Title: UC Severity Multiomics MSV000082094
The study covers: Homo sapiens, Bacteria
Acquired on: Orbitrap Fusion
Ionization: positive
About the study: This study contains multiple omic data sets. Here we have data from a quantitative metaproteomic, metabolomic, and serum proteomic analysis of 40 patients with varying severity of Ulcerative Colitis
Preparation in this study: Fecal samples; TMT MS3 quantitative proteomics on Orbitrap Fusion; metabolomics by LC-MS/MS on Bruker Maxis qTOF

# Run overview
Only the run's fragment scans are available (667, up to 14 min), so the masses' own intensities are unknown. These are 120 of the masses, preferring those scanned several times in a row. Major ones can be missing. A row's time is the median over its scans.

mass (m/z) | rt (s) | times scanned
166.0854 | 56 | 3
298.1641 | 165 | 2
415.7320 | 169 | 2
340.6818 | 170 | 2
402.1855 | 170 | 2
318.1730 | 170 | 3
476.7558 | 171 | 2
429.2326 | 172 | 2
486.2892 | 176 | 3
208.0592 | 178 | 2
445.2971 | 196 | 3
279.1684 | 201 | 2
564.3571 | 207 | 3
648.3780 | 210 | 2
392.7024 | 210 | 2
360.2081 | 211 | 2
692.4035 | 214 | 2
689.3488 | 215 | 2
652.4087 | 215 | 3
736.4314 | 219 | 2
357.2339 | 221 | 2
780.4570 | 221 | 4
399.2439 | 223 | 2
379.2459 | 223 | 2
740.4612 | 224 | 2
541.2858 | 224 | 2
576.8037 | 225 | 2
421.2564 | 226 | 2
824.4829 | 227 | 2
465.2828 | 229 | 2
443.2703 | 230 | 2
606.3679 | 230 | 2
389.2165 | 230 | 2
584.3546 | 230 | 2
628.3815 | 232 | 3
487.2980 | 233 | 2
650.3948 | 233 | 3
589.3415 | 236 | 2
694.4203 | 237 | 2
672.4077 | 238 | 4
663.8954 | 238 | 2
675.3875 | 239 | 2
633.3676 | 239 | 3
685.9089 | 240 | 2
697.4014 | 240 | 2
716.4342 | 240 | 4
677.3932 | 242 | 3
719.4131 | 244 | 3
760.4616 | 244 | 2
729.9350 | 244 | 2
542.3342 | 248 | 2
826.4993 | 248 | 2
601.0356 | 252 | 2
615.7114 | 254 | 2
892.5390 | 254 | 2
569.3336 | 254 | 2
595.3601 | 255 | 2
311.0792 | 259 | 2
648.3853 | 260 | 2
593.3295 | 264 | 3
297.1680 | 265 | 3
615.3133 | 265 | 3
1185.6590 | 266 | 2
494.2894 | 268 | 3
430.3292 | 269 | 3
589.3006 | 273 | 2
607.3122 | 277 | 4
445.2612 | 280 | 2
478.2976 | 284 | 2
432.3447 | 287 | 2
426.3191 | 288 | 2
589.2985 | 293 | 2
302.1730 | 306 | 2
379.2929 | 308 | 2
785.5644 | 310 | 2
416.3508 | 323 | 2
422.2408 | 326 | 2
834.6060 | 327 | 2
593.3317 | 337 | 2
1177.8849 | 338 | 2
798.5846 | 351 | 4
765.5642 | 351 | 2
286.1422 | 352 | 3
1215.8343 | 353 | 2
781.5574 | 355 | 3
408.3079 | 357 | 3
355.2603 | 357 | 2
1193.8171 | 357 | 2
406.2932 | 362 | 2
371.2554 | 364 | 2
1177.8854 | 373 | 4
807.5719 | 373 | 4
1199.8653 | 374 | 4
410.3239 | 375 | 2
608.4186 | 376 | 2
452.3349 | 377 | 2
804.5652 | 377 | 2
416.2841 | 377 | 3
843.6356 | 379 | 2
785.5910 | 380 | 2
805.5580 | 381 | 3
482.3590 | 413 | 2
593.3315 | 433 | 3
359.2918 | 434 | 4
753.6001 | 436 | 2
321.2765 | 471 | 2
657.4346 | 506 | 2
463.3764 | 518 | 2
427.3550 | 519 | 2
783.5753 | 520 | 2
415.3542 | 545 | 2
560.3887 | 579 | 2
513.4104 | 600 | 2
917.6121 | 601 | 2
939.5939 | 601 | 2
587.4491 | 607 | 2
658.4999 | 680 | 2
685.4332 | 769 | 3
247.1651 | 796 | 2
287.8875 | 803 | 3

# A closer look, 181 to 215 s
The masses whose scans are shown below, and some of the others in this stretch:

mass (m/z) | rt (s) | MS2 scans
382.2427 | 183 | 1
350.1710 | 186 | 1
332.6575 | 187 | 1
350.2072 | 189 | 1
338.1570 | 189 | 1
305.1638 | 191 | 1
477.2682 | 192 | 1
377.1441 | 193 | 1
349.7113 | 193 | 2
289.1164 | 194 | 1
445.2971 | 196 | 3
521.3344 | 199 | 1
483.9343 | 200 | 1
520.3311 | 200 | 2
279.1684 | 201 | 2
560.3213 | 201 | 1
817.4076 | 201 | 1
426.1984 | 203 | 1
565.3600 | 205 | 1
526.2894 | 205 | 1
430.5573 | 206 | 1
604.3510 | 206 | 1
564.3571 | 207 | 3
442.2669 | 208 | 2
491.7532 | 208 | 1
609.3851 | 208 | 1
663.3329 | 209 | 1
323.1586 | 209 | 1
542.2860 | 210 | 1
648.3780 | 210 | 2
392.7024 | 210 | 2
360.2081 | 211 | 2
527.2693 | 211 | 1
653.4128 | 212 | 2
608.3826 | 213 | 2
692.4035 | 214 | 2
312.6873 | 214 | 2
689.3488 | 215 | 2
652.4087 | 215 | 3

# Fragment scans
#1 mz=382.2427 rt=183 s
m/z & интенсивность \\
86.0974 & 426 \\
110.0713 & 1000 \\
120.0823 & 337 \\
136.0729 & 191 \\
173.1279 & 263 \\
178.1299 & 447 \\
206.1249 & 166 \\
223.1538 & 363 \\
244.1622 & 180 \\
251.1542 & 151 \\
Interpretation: The ion is C18H32N5O4+.
Chance of each structure for C18H31N5O4 [M+H]+: CC(C)CC(N)C(=O)NC(Cc1cnc[nH]1)C(=O)NC(CC(C)C)C(=O)O 0.15; CC(C)CC(NC(=O)C(CC(C)C)NC(=O)C(N)Cc1cnc[nH]1)C(=O)O 0.15; CCC(C)C(NC(=O)C(N)Cc1cnc[nH]1)C(=O)NC(CC(C)C)C(=O)O 0.12; CCC(C)C(NC(=O)C(NC(=O)C(N)Cc1cnc[nH]1)C(C)CC)C(=O)O 0.10; CCC(C)C(NC(=O)C(Cc1cnc[nH]1)NC(=O)C(N)CC(C)C)C(=O)O 0.07; other 0.41
Peaks: 110.0713 C5H8N3+; 173.1279 C8H17N2O2+; 178.1299 C5H16N5O2+; 206.1249 C6H16N5O3+; 223.1538 C11H19N4O+; 251.1542 C17H19N2+

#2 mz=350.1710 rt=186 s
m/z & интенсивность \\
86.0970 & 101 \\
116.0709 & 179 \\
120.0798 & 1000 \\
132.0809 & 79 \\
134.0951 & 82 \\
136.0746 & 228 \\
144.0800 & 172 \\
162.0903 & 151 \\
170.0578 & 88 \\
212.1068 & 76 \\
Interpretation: Small ions: 144.0800 C10H10N+, 132.0809 C9H10N+, 120.0798 C8H10N+, 116.0709 C5H10NO2+, 86.0970 C5H12N+. Commonly read as 120.0798 (phenylalanine immonium), though other structures fit.

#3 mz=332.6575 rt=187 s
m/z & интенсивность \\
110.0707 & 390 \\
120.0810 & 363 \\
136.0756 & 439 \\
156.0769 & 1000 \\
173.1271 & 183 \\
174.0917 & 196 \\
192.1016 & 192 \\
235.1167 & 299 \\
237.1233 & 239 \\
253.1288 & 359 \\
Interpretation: Small ions: 120.0810 C8H10N+, 110.0707 C5H8N3+. Commonly read as 120.0810 (phenylalanine immonium), 110.0707 (histidine immonium), though other structures fit.

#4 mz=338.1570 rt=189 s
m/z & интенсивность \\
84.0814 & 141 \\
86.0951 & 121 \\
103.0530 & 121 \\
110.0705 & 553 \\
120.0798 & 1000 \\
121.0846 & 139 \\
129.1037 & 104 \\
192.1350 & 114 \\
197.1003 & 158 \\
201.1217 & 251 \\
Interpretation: Tentative composition C17H24NO6+. This spectrum alone may not be enough to confirm it.
Peaks: 84.0814 C5H10N+; 103.0530 C8H7+; 120.0798 C8H10N+; 197.1003 C7H17O6+

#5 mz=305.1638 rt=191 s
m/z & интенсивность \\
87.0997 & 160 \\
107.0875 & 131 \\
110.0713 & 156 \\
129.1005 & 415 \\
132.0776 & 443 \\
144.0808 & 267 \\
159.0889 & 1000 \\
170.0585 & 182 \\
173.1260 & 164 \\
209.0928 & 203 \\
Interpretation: Small ions: 144.0808 C10H10N+.

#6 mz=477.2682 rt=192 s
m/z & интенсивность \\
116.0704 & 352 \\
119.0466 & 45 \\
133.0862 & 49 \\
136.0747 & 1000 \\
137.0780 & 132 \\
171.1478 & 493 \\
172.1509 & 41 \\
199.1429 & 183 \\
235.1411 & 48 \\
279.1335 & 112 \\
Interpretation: C24H37N4O6+; most likely C24H36N4O6 as [M+H]+. No structure assigned.
Chance of each structure for C24H36N4O6 [M+H]+: CC(C)C(N)C(=O)NC(C(=O)NC(Cc1ccc(O)cc1)C(=O)N1CCCC1C(=O)O)C(C)C (in silico) 0.22; other 0.78
Peaks: 116.0704 C5H10NO2+; 136.0747 C8H10NO+; 171.1478 C9H19N2O+; 199.1429 C10H19N2O2+; 279.1335 C14H19N2O4+

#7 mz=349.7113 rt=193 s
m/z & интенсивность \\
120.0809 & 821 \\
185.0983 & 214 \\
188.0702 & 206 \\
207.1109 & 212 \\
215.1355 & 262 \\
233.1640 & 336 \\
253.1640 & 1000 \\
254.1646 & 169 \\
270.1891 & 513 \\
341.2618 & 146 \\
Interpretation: Small ions: 120.0809 C8H10N+. Commonly read as 120.0809 (phenylalanine immonium), though other structures fit.

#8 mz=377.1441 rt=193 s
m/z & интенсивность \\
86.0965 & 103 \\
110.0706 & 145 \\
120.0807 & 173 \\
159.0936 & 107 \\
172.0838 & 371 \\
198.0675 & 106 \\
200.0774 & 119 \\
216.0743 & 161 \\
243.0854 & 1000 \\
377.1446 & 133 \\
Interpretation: Likely Riboflavin, Cc1cc2nc3c(=O)[nH]c(=O)nc-3n(CC(O)C(O)C(O)CO)c2cc1C (C17H20N4O6, [M+H]+).
Chance of each structure for C17H20N4O6 [M+H]+: Riboflavin, Cc1cc2nc3c(=O)[nH]c(=O)nc-3n(CC(O)C(O)C(O)CO)c2cc1C 0.76; Cc1cc2nc(-c3nnco3)c(=O)n(CC(O)C(O)C(O)CO)c2cc1C 0.06; Cc1cc2nc3[nH]c(=O)n(CC(O)C(O)C(O)CO)c(=O)c3nc2cc1C 0.04; Cc1cccc2c1nc1c(=O)n(C)c(=O)nc-1n2CC(O)C(O)C(O)CO 0.04; other 0.10
Peaks: 86.0965 C5H12N+; 110.0706 C5H8N3+; 120.0807 C8H10N+; 198.0675 C13H10O2+•; 200.0774 C8H12N2O4+•; 216.0743 C8H12N2O5+•; 243.0854 C11H15O6+; 377.1446 C17H21N4O6+ (precursor)

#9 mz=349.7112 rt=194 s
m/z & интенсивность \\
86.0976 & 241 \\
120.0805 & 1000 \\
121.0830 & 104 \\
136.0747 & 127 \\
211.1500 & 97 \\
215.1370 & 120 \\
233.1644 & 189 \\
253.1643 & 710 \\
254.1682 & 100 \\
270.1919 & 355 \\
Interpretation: Small ions: 120.0805 C8H10N+. Commonly read as 120.0805 (phenylalanine immonium), though other structures fit.

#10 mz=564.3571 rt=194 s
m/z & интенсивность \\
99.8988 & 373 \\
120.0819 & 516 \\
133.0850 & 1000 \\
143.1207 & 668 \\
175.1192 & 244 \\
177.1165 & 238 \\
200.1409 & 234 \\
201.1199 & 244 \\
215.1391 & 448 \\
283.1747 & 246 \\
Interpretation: Tentative composition C24H54NO13+. This scan alone may not settle the call. Some main peaks are unassigned, so the spectrum may be mixed.

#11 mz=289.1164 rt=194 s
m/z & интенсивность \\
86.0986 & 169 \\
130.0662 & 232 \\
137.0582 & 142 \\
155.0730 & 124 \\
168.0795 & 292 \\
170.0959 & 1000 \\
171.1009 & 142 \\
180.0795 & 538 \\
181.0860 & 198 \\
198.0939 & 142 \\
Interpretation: C15H17N2O4+; most likely C15H16N2O4 as [M+H]+. No structure assigned.
Chance of each structure for C15H16N2O4 [M+H]+: O=C(O)CCC1NC(C(=O)O)Cc2c1[nH]c1ccccc21 0.34; O=C(O)CCC1(C(=O)O)NCCc2c1[nH]c1ccccc21 0.03; O=[N+]([O-])c1ccc(N2C3C2C2CCC3C23OCCO3)cc1 0.03; other 0.60
Peaks: 155.0730 C11H9N+•; 168.0795 C12H10N+; 170.0959 C12H12N+; 180.0795 C13H10N+; 181.0860 C10H13O3+

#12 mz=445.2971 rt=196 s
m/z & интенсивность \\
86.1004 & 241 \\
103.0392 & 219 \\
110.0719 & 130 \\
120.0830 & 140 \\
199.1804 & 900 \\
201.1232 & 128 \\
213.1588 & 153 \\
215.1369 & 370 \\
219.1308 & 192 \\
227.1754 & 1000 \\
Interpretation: Tentative composition C21H41N4O6+. This scan alone may not settle the call.
Peaks: 103.0392 C4H7O3+; 110.0719 C5H8N3+; 199.1804 C11H23N2O+; 201.1232 C9H17N2O3+; 213.1588 C11H21N2O2+; 227.1754 C12H23N2O2+

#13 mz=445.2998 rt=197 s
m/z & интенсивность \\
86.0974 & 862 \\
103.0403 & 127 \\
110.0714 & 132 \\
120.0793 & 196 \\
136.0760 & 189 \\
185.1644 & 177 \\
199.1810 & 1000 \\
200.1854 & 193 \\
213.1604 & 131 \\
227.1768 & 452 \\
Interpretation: The ion is C21H41N4O6+. This scan alone may not settle the call.

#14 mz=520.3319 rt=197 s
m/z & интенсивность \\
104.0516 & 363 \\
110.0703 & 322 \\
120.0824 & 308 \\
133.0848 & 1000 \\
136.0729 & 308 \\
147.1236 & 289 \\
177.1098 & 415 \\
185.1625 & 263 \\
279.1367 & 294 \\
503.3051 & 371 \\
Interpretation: Tentative composition C22H50NO12+. This scan alone may not settle the call.

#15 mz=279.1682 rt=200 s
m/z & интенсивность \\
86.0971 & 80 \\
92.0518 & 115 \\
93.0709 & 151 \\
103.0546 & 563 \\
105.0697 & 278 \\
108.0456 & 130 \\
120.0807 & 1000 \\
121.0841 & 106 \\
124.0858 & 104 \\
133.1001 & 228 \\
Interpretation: [M+H]+ of C15H22N2O3; a weak lead is H-Phe-Leu-OH, CC(C)CC(NC(=O)C(N)Cc1ccccc1)C(=O)O or something close to it.
Chance of each structure for C15H22N2O3 [M+H]+: H-Phe-Leu-OH, CC(C)CC(NC(=O)C(N)Cc1ccccc1)C(=O)O 0.07; Phenylalanylisoleucine, CCC(C)C(NC(=O)C(N)Cc1ccccc1)C(=O)O 0.05; H-Leu-Phe-OH, CC(C)CC(N)C(=O)NC(Cc1ccccc1)C(=O)O 0.05; other 0.83
Peaks: 86.0971 C5H12N+; 103.0546 C8H7+; 105.0697 C8H9+; 120.0807 C8H10N+; 133.1001 C10H13+

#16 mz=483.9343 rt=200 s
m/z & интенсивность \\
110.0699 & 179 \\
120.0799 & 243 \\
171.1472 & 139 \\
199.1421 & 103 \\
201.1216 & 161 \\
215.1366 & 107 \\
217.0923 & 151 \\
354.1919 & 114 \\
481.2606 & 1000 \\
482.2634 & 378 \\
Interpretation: Small ions: 120.0799 C8H10N+. Commonly read as 120.0799 (phenylalanine immonium), though other structures fit.

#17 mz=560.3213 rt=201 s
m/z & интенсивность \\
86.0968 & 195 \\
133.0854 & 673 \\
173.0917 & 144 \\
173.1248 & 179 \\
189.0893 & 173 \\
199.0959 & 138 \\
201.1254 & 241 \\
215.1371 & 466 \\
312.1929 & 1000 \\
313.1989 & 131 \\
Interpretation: Tentative composition C24H50NO13+. This scan alone may not settle the call. Some main peaks are unassigned, so the spectrum may be mixed.

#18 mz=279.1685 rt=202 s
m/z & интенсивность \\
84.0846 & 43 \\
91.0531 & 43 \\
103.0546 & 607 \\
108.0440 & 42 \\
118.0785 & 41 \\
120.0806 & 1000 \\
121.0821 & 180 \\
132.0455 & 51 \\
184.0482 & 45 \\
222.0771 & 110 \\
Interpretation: [M+H]+ of C15H22N2O3; a weak lead is 2-[[(2S)-2-amino-3-phenylpropanoyl]amino]hexanoic acid, CCCCC(NC(=O)C(N)Cc1ccccc1)C(=O)O or something close to it. Likely class: Carboxylic acids and derivatives.
Peaks: 91.0531 C7H7+; 103.0546 C8H7+; 108.0440 C6H6NO+; 120.0806 C8H10N+

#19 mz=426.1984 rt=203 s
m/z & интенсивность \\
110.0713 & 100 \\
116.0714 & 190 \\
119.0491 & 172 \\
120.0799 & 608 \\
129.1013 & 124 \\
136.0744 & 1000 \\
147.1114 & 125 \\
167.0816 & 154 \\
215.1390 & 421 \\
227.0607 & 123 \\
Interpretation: Small ions: 147.1114 C6H15N2O2+, 120.0799 C8H10N+, 116.0714 C5H10NO2+. Commonly read as 120.0799 (phenylalanine immonium), though other structures fit.

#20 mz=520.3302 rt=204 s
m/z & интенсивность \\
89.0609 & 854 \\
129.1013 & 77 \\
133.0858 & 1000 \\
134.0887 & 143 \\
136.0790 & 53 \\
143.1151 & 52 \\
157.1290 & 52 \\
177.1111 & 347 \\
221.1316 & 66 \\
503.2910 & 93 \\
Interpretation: Likely undecaethylene glycol, OCCOCCOCCOCCOCCOCCOCCOCCOCCOCCOCCO (C22H46O12, [M+NH4]+). Likely class: Organooxygen compounds.
Chance of each structure for C22H46O12 [M+NH4]+: undecaethylene glycol, OCCOCCOCCOCCOCCOCCOCCOCCOCCOCCOCCO 0.85; CCOC(O)COCCOCCOCCOCCOCCOCCOCCOCCOCCO 0.04; other 0.11
Peaks: 133.0858 C6H13O3+; 177.1111 C8H17O4+; 221.1316 C17H17+

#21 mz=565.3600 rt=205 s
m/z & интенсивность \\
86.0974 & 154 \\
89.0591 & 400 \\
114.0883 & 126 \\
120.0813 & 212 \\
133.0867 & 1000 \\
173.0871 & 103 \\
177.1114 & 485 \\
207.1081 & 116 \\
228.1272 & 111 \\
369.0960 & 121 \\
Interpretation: Tentative composition C24H54NO13+. The selected precursor is its M+1 isotope peak.

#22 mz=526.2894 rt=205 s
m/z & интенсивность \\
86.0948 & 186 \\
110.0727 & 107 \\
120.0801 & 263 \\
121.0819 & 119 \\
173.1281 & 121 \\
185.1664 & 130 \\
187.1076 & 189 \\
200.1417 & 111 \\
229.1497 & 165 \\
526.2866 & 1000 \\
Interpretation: Small ions: 120.0801 C8H10N+. Commonly read as 120.0801 (phenylalanine immonium), though other structures fit.

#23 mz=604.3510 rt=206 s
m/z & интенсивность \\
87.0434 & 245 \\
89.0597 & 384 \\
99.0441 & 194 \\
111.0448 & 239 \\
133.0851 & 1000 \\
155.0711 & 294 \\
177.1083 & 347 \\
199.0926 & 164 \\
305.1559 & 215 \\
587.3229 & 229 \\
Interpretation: C26H54NO14+; most likely C26H50O14 as [M+NH4]+. No structure assigned.
Peaks: 87.0434 C4H7O2+; 89.0597 C4H9O2+; 99.0441 C5H7O2+; 111.0448 C6H7O2+; 133.0851 C6H13O3+; 587.3229 C26H51O14+ loss of NH3

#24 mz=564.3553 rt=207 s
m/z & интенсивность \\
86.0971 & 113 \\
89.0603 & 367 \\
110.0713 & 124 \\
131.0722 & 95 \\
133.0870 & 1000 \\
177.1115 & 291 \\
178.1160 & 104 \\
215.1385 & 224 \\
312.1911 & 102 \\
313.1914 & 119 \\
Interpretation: The ion is C24H54NO13+.

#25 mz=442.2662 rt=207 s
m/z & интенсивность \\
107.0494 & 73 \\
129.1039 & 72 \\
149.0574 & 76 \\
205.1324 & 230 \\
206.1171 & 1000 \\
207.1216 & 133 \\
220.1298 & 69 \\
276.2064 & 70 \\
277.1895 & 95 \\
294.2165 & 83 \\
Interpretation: C25H36N3O4+; most likely C25H35N3O4 as [M+H]+. No structure assigned. Likely class: Phenols.
Chance of each structure for C25H35N3O4 [M+H]+: NCCCCN(CCCNC(=O)CCc1ccc(O)cc1)C(=O)CCc1ccc(O)cc1 (in silico) 0.13; O=C(CCc1ccc(O)cc1)NCCCCNCCCNC(=O)CCc1ccc(O)cc1 (in silico) 0.05; other 0.82
Peaks: 107.0494 C7H7O+; 205.1324 C12H17N2O+; 206.1171 C12H16NO2+; 220.1298 C8H18N3O4+; 276.2064 C16H26N3O+; 277.1895 C16H25N2O2+; 294.2165 C16H28N3O2+

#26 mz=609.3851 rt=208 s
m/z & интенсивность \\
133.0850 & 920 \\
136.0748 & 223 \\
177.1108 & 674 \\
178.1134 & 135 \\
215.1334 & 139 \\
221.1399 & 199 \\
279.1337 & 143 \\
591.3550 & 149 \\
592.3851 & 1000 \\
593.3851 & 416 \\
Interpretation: No confident match or formula.

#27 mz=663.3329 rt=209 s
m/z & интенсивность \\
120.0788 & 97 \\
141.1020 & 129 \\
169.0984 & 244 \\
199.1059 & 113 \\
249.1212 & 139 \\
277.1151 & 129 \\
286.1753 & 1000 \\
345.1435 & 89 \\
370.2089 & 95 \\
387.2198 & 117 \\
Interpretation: C31H47N6O10+; most likely C31H46N6O10 as [M+H]+. No structure assigned. Likely class: Polypeptides. This scan alone may not settle the call.
Chance of each structure for C31H46N6O10 [M+H]+: CC(NC(=O)C1CCCN1C(=O)C(NC(=O)C(Cc1ccccc1)NC(=O)C(N)CCC(=O)O)C(C)O)C(=O)NC(C(=O)O)C(C)C (in silico) 0.13; other 0.87
Peaks: 141.1020 C7H13N2O+; 199.1059 C7H13N5O2+•; 286.1753 C13H24N3O4+; 370.2089 C16H28N5O5+

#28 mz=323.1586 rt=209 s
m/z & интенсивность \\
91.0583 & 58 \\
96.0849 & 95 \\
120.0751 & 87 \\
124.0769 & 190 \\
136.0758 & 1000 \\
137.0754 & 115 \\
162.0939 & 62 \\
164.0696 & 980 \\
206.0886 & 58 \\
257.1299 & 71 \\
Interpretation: Tentative composition C16H23N2O5+. This scan alone may not settle the call.
Peaks: 136.0758 C8H10NO+; 164.0696 C9H10NO2+

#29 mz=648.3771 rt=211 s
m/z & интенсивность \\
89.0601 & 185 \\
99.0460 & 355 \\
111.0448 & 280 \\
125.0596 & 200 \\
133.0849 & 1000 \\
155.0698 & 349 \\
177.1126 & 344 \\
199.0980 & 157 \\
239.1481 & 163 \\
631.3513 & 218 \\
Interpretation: C28H58NO15+; most likely C28H54O15 as [M+NH4]+. No structure assigned.
Peaks: 89.0601 C4H9O2+; 111.0448 C6H7O2+; 125.0596 C7H9O2+; 133.0849 C6H13O3+; 155.0698 C8H11O3+; 177.1126 C8H17O4+; 199.0980 C13H13NO+•; 239.1481 C10H23O6+; 631.3513 C28H55O15+ loss of NH3

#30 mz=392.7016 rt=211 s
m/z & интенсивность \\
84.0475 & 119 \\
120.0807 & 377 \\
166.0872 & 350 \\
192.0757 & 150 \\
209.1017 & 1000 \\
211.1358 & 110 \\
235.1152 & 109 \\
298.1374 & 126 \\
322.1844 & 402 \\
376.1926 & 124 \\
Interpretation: Small ions: 120.0807 C8H10N+. Commonly read as 120.0807 (phenylalanine immonium), though other structures fit.

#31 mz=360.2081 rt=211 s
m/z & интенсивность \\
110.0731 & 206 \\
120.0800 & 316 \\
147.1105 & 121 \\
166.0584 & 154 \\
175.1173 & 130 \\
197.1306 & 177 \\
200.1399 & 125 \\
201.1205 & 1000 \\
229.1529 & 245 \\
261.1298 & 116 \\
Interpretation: Small ions: 120.0800 C8H10N+. Commonly read as 120.0800 (phenylalanine immonium), though other structures fit.

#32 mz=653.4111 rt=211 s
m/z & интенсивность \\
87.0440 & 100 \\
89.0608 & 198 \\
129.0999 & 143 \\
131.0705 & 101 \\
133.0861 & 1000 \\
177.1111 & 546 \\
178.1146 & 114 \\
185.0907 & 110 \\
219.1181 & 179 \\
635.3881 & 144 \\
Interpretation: Likely HO-PEG14-OH, OCCOCCOCCOCCOCCOCCOCCOCCOCCOCCOCCOCCOCCOCCO (C28H58O15, [M+NH4]+). Likely class: Organooxygen compounds. The selected precursor is its M+1 isotope peak.

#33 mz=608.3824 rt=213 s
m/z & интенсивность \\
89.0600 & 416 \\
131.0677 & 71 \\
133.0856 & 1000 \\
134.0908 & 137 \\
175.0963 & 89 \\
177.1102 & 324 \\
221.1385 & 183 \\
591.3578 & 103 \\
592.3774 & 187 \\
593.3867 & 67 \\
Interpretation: Likely HO-PEG13-OH, OCCOCCOCCOCCOCCOCCOCCOCCOCCOCCOCCOCCOCCO (C26H54O14, [M+NH4]+). This scan alone may not settle the call.
Chance of each structure for C26H54O14 [M+NH4]+: HO-PEG13-OH, OCCOCCOCCOCCOCCOCCOCCOCCOCCOCCOCCOCCOCCO 0.79; other 0.21
Peaks: 89.0600 C4H9O2+; 133.0856 C6H13O3+; 175.0963 C8H15O4+; 221.1385 C10H21O5+; 591.3578 C26H55O14+ loss of NH3

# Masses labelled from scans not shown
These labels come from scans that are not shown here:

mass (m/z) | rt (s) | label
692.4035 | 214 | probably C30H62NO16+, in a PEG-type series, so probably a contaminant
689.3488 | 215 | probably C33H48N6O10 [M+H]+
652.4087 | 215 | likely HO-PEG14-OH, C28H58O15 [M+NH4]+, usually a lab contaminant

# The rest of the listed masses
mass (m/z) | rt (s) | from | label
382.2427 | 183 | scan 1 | C18H32N5O4+
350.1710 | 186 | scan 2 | no label
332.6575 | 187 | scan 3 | no label
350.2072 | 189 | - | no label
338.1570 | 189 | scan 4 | tentatively C17H24NO6+
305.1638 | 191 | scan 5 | no label
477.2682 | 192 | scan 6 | probably C24H36N4O6 [M+H]+
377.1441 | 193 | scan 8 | likely Riboflavin, C17H20N4O6 [M+H]+
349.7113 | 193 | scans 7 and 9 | no label
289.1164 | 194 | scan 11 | probably C15H16N2O4 [M+H]+
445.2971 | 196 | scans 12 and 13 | tentatively C21H41N4O6+
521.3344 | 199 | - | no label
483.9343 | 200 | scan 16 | no label
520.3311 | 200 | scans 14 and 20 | likely undecaethylene glycol, C22H46O12 [M+NH4]+, usually a lab contaminant
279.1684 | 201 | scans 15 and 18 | tentatively H-Phe-Leu-OH or an isomer, C15H22N2O3 [M+H]+
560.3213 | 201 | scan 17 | tentatively C24H50NO13+ (the spectrum may be mixed), in a PEG-type series, so probably a contaminant
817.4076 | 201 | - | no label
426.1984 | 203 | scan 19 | no label
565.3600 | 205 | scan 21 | perhaps an isotope peak of C24H54NO13+
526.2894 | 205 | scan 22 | no label
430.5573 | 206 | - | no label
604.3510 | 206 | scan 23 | probably C26H50O14 [M+NH4]+, in a PEG-type series, so probably a contaminant
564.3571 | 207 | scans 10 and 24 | tentatively C24H54NO13+ (the spectrum may be mixed), in a PEG-type series, so probably a contaminant
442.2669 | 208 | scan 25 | probably C25H35N3O4 [M+H]+
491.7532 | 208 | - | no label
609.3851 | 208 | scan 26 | no label
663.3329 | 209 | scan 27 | probably C31H46N6O10 [M+H]+
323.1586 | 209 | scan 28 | tentatively C16H23N2O5+
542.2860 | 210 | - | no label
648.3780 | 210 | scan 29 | probably C28H54O15 [M+NH4]+, in a PEG-type series, so probably a contaminant
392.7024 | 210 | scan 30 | no label
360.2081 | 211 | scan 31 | no label
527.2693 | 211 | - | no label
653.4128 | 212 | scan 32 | perhaps an isotope peak of C28H62NO15+
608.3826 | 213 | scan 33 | likely HO-PEG13-OH, C26H54O14 [M+NH4]+, usually a lab contaminant
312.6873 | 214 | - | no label